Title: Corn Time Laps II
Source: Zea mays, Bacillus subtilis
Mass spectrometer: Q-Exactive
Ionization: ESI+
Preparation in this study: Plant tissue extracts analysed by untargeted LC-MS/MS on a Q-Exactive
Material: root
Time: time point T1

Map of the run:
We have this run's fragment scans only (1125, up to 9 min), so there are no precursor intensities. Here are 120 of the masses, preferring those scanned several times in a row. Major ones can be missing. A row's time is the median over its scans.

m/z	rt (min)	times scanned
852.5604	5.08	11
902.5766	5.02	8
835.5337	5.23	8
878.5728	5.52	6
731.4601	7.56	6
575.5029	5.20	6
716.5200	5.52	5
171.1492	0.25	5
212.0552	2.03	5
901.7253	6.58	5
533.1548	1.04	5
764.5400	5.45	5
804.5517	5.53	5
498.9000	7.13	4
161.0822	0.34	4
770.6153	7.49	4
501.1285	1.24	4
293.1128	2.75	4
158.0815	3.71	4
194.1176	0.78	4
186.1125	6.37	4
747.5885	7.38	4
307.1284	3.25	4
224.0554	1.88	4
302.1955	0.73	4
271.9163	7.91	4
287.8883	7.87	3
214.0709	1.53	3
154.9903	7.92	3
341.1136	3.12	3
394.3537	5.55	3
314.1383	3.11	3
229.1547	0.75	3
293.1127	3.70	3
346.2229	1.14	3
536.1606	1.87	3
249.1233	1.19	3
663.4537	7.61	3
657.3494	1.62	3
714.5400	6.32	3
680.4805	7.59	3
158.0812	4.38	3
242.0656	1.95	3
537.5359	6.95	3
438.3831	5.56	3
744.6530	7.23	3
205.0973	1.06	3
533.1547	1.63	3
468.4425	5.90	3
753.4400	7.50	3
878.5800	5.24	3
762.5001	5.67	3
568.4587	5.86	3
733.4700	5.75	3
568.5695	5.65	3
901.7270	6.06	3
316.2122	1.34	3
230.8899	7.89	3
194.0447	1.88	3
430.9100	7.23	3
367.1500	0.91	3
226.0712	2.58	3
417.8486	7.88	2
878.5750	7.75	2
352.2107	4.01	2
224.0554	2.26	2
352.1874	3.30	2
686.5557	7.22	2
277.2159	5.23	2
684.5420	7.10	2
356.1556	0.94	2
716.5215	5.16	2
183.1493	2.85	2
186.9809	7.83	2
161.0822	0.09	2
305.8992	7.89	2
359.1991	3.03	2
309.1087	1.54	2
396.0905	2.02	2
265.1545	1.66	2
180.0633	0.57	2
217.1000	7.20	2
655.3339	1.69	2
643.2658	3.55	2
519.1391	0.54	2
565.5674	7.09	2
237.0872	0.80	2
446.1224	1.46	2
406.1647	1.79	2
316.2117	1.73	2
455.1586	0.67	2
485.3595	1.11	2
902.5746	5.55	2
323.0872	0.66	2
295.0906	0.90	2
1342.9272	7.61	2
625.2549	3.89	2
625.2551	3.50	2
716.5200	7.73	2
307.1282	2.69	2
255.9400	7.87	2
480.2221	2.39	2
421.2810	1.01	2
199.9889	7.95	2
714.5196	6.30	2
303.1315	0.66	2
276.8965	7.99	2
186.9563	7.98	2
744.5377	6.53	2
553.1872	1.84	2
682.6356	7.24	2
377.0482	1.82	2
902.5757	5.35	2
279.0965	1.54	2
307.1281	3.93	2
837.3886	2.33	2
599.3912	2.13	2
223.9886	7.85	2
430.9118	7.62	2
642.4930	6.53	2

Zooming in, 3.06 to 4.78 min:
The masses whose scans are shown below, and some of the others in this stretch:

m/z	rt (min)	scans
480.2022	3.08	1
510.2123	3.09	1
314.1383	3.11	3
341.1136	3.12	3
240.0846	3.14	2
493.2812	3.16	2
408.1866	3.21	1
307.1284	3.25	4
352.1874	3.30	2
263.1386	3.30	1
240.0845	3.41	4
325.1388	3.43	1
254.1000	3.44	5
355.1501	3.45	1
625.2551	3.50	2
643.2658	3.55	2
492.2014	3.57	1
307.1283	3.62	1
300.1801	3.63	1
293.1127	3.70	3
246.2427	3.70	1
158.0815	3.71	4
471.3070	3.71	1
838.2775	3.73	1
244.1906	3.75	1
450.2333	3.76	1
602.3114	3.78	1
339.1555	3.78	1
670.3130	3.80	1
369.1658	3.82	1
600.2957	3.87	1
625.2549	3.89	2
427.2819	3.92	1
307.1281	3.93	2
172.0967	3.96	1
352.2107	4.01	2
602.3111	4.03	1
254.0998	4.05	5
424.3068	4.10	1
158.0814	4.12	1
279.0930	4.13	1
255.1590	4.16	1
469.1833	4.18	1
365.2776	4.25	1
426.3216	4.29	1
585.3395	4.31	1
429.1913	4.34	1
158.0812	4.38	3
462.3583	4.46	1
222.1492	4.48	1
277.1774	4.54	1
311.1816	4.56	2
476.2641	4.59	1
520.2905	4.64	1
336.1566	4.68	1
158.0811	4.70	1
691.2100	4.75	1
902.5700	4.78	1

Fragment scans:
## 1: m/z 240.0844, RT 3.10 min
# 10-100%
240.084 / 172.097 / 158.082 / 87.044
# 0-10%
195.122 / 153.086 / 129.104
Ion formula probably C9H15NNaO5+. This ion alone may not settle the call. Confidence 0.69.
Peaks:
m/z 87.044 C4H7O2+
m/z 158.082 C7H12NO3+
m/z 172.097 C8H14NO3+
m/z 240.084 C9H15NNaO5+ (precursor)

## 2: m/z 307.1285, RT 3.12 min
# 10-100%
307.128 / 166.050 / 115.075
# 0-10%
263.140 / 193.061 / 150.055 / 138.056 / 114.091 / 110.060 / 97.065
Tentative formulas, best first: C15H19N2O5+ 0.83. Top candidate: [M+H]+ of C15H18N2O5. If C15H19N2O5+: fragment formulas: 193.061 C9H9N2O3+, 166.050 C8H8NO3+, 138.056 C7H8NO2+, 115.075 C6H11O2+. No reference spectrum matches.

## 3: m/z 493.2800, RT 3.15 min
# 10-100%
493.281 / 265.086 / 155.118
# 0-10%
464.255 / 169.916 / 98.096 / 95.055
Ion C28H37N4O4+, likely [M+H]+ of C28H36N4O4; structure open. Confidence 0.88.
Possible structures for C28H36N4O4 [M+H]+ (probability):
O=C1C2c3cc(ccc3OC2c2ccc(O)cc2)C2CC(O)=NCCCN1CCCCNCCCN2 0.07
O=C1CC2NCCCNCCCCN(CCCN1)C(=O)C1c3c(cccc32)OC1c1ccc(O)cc1 0.04
something else 0.89
Peaks:
m/z 98.096 C6H12N+
m/z 155.118 C8H15N2O+
m/z 265.086 C17H13O3+
m/z 464.255 C27H34N3O4+
m/z 493.281 C28H37N4O4+ (precursor)

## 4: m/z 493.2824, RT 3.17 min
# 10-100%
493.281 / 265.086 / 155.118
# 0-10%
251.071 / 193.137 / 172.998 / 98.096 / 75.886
[M+H]+ of C28H36N4O4; a weak lead is O=C1C2c3cc(ccc3OC2c2ccc(O)cc2)C2CC(O)=NCCCN1CCCCNCCCN2 or something close to it. This scan alone may not settle the call. Confidence 0.51.
Possible structures for C28H36N4O4 [M+H]+ (probability):
O=C1C2c3cc(ccc3OC2c2ccc(O)cc2)C2CC(O)=NCCCN1CCCCNCCCN2 0.30
O=C1CC2NCCCCNCCCN(CCCN1)C(=O)C1c3cc2ccc3OC1c1ccc(O)cc1 0.07
O=C1CC2NCCCNCCCCN(CCCN1)C(=O)C=Cc1ccc(O)c(c1)Oc1ccc2cc1 0.06
O=C1CC2NCCCNCCCCN(CCCN1)C(=O)C1c3c(cccc32)OC1c1ccc(O)cc1 0.05
something else 0.52
Peaks:
m/z 98.096 C6H12N+
m/z 155.118 C8H15N2O+
m/z 251.071 C16H11O3+
m/z 265.086 C17H13O3+
m/z 493.281 C28H37N4O4+ (precursor)

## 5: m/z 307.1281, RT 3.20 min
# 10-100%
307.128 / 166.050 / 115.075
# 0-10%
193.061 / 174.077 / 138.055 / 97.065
Ion formula probably C15H19N2O5+. This ion alone may not settle the call. Confidence 0.57.
Peaks:
m/z 97.065 C6H9O+
m/z 115.075 C6H11O2+
m/z 138.055 C7H8NO2+
m/z 166.050 C8H8NO3+
m/z 193.061 C9H9N2O3+
m/z 307.128 C15H19N2O5+ (precursor)

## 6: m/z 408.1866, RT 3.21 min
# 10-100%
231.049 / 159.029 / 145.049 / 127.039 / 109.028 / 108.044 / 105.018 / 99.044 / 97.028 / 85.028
The ion is C17H30NO10+. Confidence 0.94.
Peaks:
m/z 85.028 C4H5O2+
m/z 97.028 C5H5O2+
m/z 99.044 C5H7O2+
m/z 105.018 C3H5O4+
m/z 109.028 C6H5O2+
m/z 127.039 C6H7O3+
m/z 145.049 C6H9O4+
m/z 159.029 C6H7O5+
m/z 231.049 C9H11O7+

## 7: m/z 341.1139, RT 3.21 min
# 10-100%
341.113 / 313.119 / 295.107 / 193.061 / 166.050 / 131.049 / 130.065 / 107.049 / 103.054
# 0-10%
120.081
Ion formula probably C18H17N2O5+. Confidence 0.66.
Peaks:
m/z 103.054 C8H7+
m/z 107.049 C7H7O+
m/z 120.081 C8H10N+
m/z 130.065 C9H8N+
m/z 131.049 C9H7O+
m/z 166.050 C8H8NO3+
m/z 193.061 C9H9N2O3+
m/z 295.107 C17H15N2O3+
m/z 313.119 C17H17N2O4+
m/z 341.113 C18H17N2O5+ (precursor)

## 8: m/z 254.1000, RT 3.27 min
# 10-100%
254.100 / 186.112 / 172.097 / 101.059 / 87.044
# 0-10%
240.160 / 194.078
Tentatively 2-[acetyl(2-acetyloxyethyl)amino]ethyl acetate, CC(=O)OCCN(CCOC(C)=O)C(C)=O (C10H17NO5, [M+Na]+). Confidence 0.65. Class: Carboxylic acids and derivatives.
Possible structures for C10H17NO5 [M+Na]+ (probability):
2-[acetyl(2-acetyloxyethyl)amino]ethyl acetate, CC(=O)OCCN(CCOC(C)=O)C(C)=O 0.65
something else 0.35
Peaks:
m/z 87.044 C4H7O2+
m/z 101.059 C5H9O2+
m/z 172.097 C8H14NO3+
m/z 186.112 C9H16NO3+
m/z 194.078 C8H13NNaO3+
m/z 254.100 C10H17NNaO5+ (precursor)

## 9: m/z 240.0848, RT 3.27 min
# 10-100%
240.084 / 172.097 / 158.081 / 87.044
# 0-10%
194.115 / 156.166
Fragments with one fitting formula: 172.097 C8H14NO3+, 158.081 C7H12NO3+, 87.044 C4H7O2+. No confident formula. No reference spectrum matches.

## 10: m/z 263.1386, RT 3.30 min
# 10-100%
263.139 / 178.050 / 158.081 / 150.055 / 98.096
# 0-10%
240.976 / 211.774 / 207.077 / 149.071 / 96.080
Ion C14H19N2O3+, likely [M+H]+ of C14H18N2O3; structure open. This scan alone may not settle the call. Confidence 0.76.
Peaks:
m/z 96.080 C6H10N+
m/z 98.096 C6H12N+
m/z 149.071 C8H9N2O+
m/z 150.055 C8H8NO2+
m/z 158.081 C7H12NO3+
m/z 178.050 C9H8NO3+
m/z 207.077 C10H11N2O3+
m/z 263.139 C14H19N2O3+ (precursor)

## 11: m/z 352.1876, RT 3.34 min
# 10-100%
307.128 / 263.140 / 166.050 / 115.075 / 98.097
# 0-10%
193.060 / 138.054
Ion formula probably C20H27NNaO3+. This ion alone may not settle the call.

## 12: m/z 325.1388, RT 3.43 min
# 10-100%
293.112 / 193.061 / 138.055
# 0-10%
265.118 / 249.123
Ion formula probably C15H21N2O6+. Confidence 0.51.
Peaks:
m/z 138.055 C7H8NO2+
m/z 193.061 C9H9N2O3+
m/z 293.112 C14H17N2O5+

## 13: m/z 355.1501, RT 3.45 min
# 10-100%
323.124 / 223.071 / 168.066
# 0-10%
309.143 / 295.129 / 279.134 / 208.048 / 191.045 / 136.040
Ion C16H23N2O7+, likely [M+H]+ of C16H22N2O7; structure open. Confidence 0.73.
Peaks:
m/z 136.040 C7H6NO2+
m/z 168.066 C8H10NO3+
m/z 223.071 C10H11N2O4+
m/z 279.134 C14H19N2O4+
m/z 295.129 C14H19N2O5+
m/z 323.124 C15H19N2O6+

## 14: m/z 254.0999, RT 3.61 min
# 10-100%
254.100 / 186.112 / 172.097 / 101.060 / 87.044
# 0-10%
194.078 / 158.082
Tentatively 2-[acetyl(2-acetyloxyethyl)amino]ethyl acetate, CC(=O)OCCN(CCOC(C)=O)C(C)=O (C10H17NO5, [M+Na]+). Confidence 0.65.
Possible structures for C10H17NO5 [M+Na]+ (probability):
2-[acetyl(2-acetyloxyethyl)amino]ethyl acetate, CC(=O)OCCN(CCOC(C)=O)C(C)=O 0.65
something else 0.35
Peaks:
m/z 87.044 C4H7O2+
m/z 101.060 C5H9O2+
m/z 172.097 C8H14NO3+
m/z 186.112 C9H16NO3+
m/z 254.100 C10H17NNaO5+ (precursor)

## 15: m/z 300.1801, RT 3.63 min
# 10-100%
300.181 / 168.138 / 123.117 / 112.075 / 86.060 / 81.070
The ion is C15H26NO5+. Confidence 1.00.
Peaks:
m/z 81.070 C6H9+
m/z 86.060 C4H8NO+
m/z 112.075 C6H10NO+
m/z 123.117 C9H15+
m/z 168.138 C10H18NO+
m/z 300.181 C15H26NO5+ (precursor)

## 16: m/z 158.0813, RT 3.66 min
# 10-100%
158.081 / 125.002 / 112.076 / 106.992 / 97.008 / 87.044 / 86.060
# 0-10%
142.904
Ion formula probably C7H12NO3+. Confidence 0.76.
Peaks:
m/z 86.060 C4H8NO+
m/z 87.044 C4H7O2+
m/z 112.076 C6H10NO+
m/z 158.081 C7H12NO3+ (precursor)

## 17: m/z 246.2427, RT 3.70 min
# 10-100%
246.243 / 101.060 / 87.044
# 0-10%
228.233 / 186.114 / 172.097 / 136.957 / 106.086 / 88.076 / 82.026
The ion is C14H32NO2+. Confidence 0.97.
Peaks:
m/z 87.044 C4H7O2+
m/z 101.060 C5H9O2+
m/z 228.233 C14H30NO+
m/z 246.243 C14H32NO2+ (precursor)

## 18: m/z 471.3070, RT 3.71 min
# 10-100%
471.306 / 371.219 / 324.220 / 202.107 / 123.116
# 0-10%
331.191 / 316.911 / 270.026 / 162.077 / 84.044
Ion formula probably C24H43N2O7+. Confidence 0.78.
Peaks:
m/z 84.044 C4H6NO+
m/z 123.116 C9H15+
m/z 162.077 C6H12NO4+
m/z 202.107 C9H16NO4+
m/z 324.220 C21H28N2O+•
m/z 371.219 C18H31N2O6+
m/z 471.306 C24H43N2O7+ (precursor)

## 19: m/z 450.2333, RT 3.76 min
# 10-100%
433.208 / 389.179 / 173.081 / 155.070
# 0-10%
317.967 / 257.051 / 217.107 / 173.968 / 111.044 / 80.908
[M+NH4]+ of C20H32O10, probably 1,4,7,14,17,20-hexaoxacyclohexacosane-8,13,21,26-tetrone, O=C1CCCCC(=O)OCCOCCOC(=O)CCCCC(=O)OCCOCCO1. Confidence 0.71. Class: Carboxylic acids and derivatives.
Possible structures for C20H32O10 [M+NH4]+ (probability):
1,4,7,14,17,20-hexaoxacyclohexacosane-8,13,21,26-tetrone, O=C1CCCCC(=O)OCCOCCOC(=O)CCCCC(=O)OCCOCCO1 0.71
something else 0.29
Peaks:
m/z 111.044 C6H7O2+
m/z 155.070 C8H11O3+
m/z 173.081 C8H13O4+
m/z 217.107 C10H17O5+
m/z 389.179 C18H29O9+
m/z 433.208 C20H33O10+

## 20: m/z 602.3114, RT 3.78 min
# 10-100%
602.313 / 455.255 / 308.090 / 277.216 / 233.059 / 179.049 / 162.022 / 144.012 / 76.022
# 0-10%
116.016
Ion formula probably C28H48N3O9S+. Confidence 0.58.
Peaks:
m/z 76.022 C2H6NS+
m/z 116.016 C4H6NOS+
m/z 144.012 C5H6NO2S+
m/z 162.022 C5H8NO3S+
m/z 277.216 C18H29O2+
m/z 602.313 C28H48N3O9S+ (precursor)

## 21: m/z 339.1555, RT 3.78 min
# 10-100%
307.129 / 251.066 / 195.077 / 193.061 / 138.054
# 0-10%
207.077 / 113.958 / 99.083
Ion formula probably C16H23N2O6+. Confidence 0.81.
Possible structures for C16H22N2O6 [M+H]+ (probability):
ethyl 2-[ethyl-(2-propoxyacetyl)amino]-4-nitrobenzoate, CCCOCC(=O)N(CC)c1cc([N+](=O)[O-])ccc1C(=O)OCC 0.20
2-(hexanoylamino)-3-(4-methoxy-3-nitrophenyl)propanoic acid, CCCCCC(=O)NC(Cc1ccc(OC)c([N+](=O)[O-])c1)C(=O)O 0.04
something else 0.76
Peaks:
m/z 138.054 C7H8NO2+
m/z 193.061 C9H9N2O3+
m/z 195.077 C9H11N2O3+
m/z 207.077 C10H11N2O3+
m/z 251.066 C11H11N2O5+
m/z 307.129 C15H19N2O5+

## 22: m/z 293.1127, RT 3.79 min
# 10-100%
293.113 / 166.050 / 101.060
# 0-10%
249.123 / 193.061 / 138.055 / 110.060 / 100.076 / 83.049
Tentative formulas, best first: C14H17N2O5+ 0.85. Top candidate: [M+H]+ of C14H16N2O5. If C14H17N2O5+: assigned product ions: 193.061 C9H9N2O3+, 166.050 C8H8NO3+, 138.055 C7H8NO2+, 110.060 C6H8NO+, 101.060 C5H9O2+, 83.049 C5H7O+. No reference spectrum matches.

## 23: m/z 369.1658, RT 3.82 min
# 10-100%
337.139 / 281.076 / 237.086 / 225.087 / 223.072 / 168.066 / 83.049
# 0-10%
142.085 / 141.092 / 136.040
Ion C17H25N2O7+, likely [M+H]+ of C17H24N2O7; structure open. Confidence 0.78.
Peaks:
m/z 83.049 C5H7O+
m/z 136.040 C7H6NO2+
m/z 168.066 C8H10NO3+
m/z 223.072 C10H11N2O4+
m/z 225.087 C10H13N2O4+
m/z 237.086 C11H13N2O4+
m/z 281.076 C12H13N2O6+
m/z 337.139 C16H21N2O6+

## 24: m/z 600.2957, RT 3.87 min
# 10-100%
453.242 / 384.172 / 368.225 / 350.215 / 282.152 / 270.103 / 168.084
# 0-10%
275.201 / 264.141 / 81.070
Ion formula probably C28H46N3O9S+. This scan alone may not settle the call. Confidence 0.61.
Peaks:
m/z 81.070 C6H9+
m/z 168.084 C9H14NS+
m/z 264.141 C15H22NOS+
m/z 270.103 C18H12N3+
m/z 275.201 C18H27O2+
m/z 282.152 C15H24NO2S+
m/z 350.215 C20H32NO2S+
m/z 368.225 C20H34NO3S+
m/z 384.172 C18H28N2O5S+•
m/z 453.242 C23H37N2O5S+

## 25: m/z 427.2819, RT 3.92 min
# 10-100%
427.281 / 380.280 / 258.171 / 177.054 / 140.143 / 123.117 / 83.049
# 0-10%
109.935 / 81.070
Ion formula probably C22H39N2O6+. This scan alone may not settle the call. Confidence 0.70.
Peaks:
m/z 81.070 C6H9+
m/z 83.049 C5H7O+
m/z 123.117 C9H15+
m/z 140.143 C9H18N+
m/z 177.054 C10H9O3+
m/z 427.281 C22H39N2O6+ (precursor)

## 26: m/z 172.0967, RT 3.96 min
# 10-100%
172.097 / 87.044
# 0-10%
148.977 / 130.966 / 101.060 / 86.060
The ion is C8H14NO3+. This scan alone may not settle the call. Confidence 0.97.
Peaks:
m/z 87.044 C4H7O2+
m/z 172.097 C8H14NO3+ (precursor)

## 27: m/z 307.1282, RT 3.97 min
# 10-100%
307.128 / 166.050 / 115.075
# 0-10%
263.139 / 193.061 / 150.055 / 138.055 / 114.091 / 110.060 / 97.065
Tentative formulas, best first: C15H19N2O5+ 0.83. Top candidate: [M+H]+ of C15H18N2O5. If C15H19N2O5+: fragments: 193.061 C9H9N2O3+, 166.050 C8H8NO3+, 138.055 C7H8NO2+, 115.075 C6H11O2+, 97.065 C6H9O+. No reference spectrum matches.

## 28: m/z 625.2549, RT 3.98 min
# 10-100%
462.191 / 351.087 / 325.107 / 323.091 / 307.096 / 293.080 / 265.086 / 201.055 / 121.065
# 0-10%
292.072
[M+H]+ of C36H36N2O8; probably Grossamide or its isomer, COc1cc(C2Oc3c(OC)cc(C=CC(=O)NCCc4ccc(O)cc4)cc3C2C(=O)NCCc2ccc(O)cc2)ccc1O or a near isomer. Confidence 0.85.
Possible structures for C36H36N2O8 [M+H]+ (probability):
Grossamide or its isomer, COc1cc(C2Oc3c(OC)cc(C=CC(=O)NCCc4ccc(O)cc4)cc3C2C(=O)NCCc2ccc(O)cc2)ccc1O 0.36
COc1cc(C=C(C(=O)NCCc2ccc(O)cc2)C(=Cc2ccc(O)c(OC)c2)C(=O)NCCc2ccc(O)cc2)ccc1O 0.05
COc1cc(O)cc(C2Oc3c(OC)cc(C=CC(=O)NCCc4ccc(O)cc4)cc3C2C(=O)NCCc2ccc(O)cc2)c1 0.03
something else 0.56
Peaks:
m/z 121.065 C8H9O+
m/z 201.055 C12H9O3+
m/z 265.086 C17H13O3+
m/z 293.080 C18H13O4+
m/z 307.096 C19H15O4+
m/z 323.091 C19H15O5+
m/z 325.107 C19H17O5+
m/z 351.087 C20H15O6+
m/z 462.191 C27H28NO6+

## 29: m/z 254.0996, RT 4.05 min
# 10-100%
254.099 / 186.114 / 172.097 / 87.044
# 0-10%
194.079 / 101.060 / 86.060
Tentatively 2-[acetyl(2-acetyloxyethyl)amino]ethyl acetate, CC(=O)OCCN(CCOC(C)=O)C(C)=O (C10H17NO5, [M+Na]+). Confidence 0.65.
Possible structures for C10H17NO5 [M+Na]+ (probability):
2-[acetyl(2-acetyloxyethyl)amino]ethyl acetate, CC(=O)OCCN(CCOC(C)=O)C(C)=O 0.65
something else 0.35
Peaks:
m/z 87.044 C4H7O2+
m/z 101.060 C5H9O2+
m/z 172.097 C8H14NO3+
m/z 254.099 C10H17NNaO5+ (precursor)

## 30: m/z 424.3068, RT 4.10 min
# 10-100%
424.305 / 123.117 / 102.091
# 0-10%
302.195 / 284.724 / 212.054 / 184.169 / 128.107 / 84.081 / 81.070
Ion C24H42NO5+, likely [M+H]+ of C24H41NO5; structure open. Confidence 0.89.
Peaks:
m/z 81.070 C6H9+
m/z 102.091 C5H12NO+
m/z 123.117 C9H15+
m/z 424.305 C24H42NO5+ (precursor)

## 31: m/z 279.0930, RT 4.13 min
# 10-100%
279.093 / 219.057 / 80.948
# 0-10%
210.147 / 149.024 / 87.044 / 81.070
The ion is C18H16OP+.

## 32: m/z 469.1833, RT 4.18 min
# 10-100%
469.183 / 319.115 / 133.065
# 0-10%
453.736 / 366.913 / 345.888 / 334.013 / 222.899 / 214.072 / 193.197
Ion formula probably C24H30NaO8+. Confidence 0.87.
Possible structures for C24H30O8 [M+Na]+ (probability):
CC=Cc1cc(OC)c(OC(C)C(OC(C)=O)c2cc(OC)c(O)c(OC)c2)c(OC)c1 0.12
something else 0.88
Peaks:
m/z 133.065 C9H9O+
m/z 319.115 C15H20NaO6+
m/z 469.183 C24H30NaO8+ (precursor)

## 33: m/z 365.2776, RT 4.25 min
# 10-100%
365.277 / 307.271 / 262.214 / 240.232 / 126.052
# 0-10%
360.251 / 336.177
[M+Na]+ of C19H38N2O3: Lauramidopropyl betaine, CCCCCCCCCCCC(=O)NCCC[N+](C)(C)CC(=O)[O-], or an isomer much like it. Confidence 0.94.
Peaks:
m/z 126.052 C4H9NNaO2+
m/z 240.232 C15H30NO+
m/z 262.214 C15H29NNaO+
m/z 307.271 C17H36N2NaO+
m/z 365.277 C19H38N2NaO3+ (precursor)

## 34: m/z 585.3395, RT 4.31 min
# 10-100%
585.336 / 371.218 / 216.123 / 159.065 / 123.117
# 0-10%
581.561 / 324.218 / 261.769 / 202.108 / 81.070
Ion formula probably C29H49N2O10+. Confidence 0.58.
Peaks:
m/z 81.070 C6H9+
m/z 123.117 C9H15+
m/z 159.065 C7H11O4+
m/z 202.108 C9H16NO4+
m/z 216.123 C10H18NO4+
m/z 324.218 C18H30NO4+
m/z 371.218 C18H31N2O6+
m/z 585.336 C29H49N2O10+ (precursor)

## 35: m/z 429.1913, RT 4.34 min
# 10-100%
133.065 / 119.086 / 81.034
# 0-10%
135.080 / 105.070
Ion formula probably C24H29O7+. Confidence 0.88.
Peaks:
m/z 81.034 C5H5O+
m/z 119.086 C9H11+
m/z 133.065 C9H9O+

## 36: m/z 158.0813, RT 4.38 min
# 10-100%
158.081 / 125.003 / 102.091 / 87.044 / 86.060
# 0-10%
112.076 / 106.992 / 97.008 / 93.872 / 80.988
Ion formula probably C7H12NO3+. Confidence 0.76.
Peaks:
m/z 86.060 C4H8NO+
m/z 87.044 C4H7O2+
m/z 102.091 C5H12NO+
m/z 112.076 C6H10NO+
m/z 158.081 C7H12NO3+ (precursor)

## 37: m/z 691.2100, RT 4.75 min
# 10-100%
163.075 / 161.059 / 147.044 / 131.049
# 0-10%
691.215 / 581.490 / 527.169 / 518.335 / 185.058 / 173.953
Tentative formulas, best first: C30H35N4O15+ 0.11. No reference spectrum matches.

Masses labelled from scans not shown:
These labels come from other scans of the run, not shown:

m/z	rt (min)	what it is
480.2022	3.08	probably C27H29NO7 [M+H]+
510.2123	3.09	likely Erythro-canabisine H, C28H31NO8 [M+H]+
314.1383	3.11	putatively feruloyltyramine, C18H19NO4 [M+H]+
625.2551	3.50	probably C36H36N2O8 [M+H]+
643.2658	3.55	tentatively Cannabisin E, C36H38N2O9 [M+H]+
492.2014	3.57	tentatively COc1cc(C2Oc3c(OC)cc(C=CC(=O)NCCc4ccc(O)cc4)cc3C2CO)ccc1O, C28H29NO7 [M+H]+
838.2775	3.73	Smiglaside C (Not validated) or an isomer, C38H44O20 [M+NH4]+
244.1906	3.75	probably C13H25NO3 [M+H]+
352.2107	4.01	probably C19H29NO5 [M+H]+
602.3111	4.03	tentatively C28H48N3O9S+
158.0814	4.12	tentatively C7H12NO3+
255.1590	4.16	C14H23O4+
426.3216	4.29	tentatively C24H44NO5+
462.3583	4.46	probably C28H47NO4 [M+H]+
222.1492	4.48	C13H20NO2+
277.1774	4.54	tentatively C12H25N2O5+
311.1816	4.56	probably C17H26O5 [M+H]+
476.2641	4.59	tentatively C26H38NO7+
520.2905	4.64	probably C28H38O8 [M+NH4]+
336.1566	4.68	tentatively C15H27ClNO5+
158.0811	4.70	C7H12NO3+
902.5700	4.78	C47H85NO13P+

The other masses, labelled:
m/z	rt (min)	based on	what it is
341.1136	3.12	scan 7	tentatively C18H17N2O5+
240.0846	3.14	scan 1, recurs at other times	tentatively C9H15NNaO5+ (perhaps background, or a peak's tail)
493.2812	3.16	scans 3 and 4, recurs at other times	tentatively O=C1C2c3cc(ccc3OC2c2ccc(O)cc2)C2CC(O)=NCCCN1CCCCNCCCN2 or an isomer, C28H36N4O4 [M+H]+ (perhaps background, or a peak's tail)
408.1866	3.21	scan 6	C17H30NO10+
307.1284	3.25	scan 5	tentatively C15H19N2O5+
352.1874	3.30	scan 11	tentatively C20H27NNaO3+
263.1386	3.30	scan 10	probably C14H18N2O3 [M+H]+
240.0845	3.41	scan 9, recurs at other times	unassigned (perhaps background, or a peak's tail)
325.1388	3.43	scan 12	tentatively C15H21N2O6+
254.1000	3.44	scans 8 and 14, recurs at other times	tentatively 2-[acetyl(2-acetyloxyethyl)amino]ethyl acetate, C10H17NO5 [M+Na]+, usually a lab contaminant (perhaps background, or a peak's tail)
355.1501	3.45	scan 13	probably C16H22N2O7 [M+H]+
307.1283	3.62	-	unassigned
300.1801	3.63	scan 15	C15H26NO5+
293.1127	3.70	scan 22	unassigned
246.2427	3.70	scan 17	C14H32NO2+
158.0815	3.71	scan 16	tentatively C7H12NO3+
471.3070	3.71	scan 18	tentatively C24H43N2O7+
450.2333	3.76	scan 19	likely 1,4,7,14,17,20-hexaoxacyclohexacosane-8,13,21,26-tetrone, C20H32O10 [M+NH4]+, usually a lab contaminant
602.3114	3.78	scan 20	tentatively C28H48N3O9S+
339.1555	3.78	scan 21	tentatively C16H23N2O6+
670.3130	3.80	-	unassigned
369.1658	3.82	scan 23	probably C17H24N2O7 [M+H]+
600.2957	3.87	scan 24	tentatively C28H46N3O9S+
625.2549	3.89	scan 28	likely Grossamide or its isomer, C36H36N2O8 [M+H]+
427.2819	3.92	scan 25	tentatively C22H39N2O6+
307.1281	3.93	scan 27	unassigned
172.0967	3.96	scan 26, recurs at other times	probably C8H14NO3+ (perhaps background, or a peak's tail)
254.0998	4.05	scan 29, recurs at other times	tentatively 2-[acetyl(2-acetyloxyethyl)amino]ethyl acetate, C10H17NO5 [M+Na]+, usually a lab contaminant (perhaps background, or a peak's tail)
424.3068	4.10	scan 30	probably C24H41NO5 [M+H]+
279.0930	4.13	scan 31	probably C18H16OP+
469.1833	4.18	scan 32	tentatively C24H30NaO8+
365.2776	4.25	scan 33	Lauramidopropyl betaine or an isomer, C19H38N2O3 [M+Na]+, usually a lab contaminant
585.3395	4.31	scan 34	tentatively C29H49N2O10+
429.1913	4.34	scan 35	tentatively C24H29O7+
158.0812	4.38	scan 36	tentatively C7H12NO3+
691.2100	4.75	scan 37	unassigned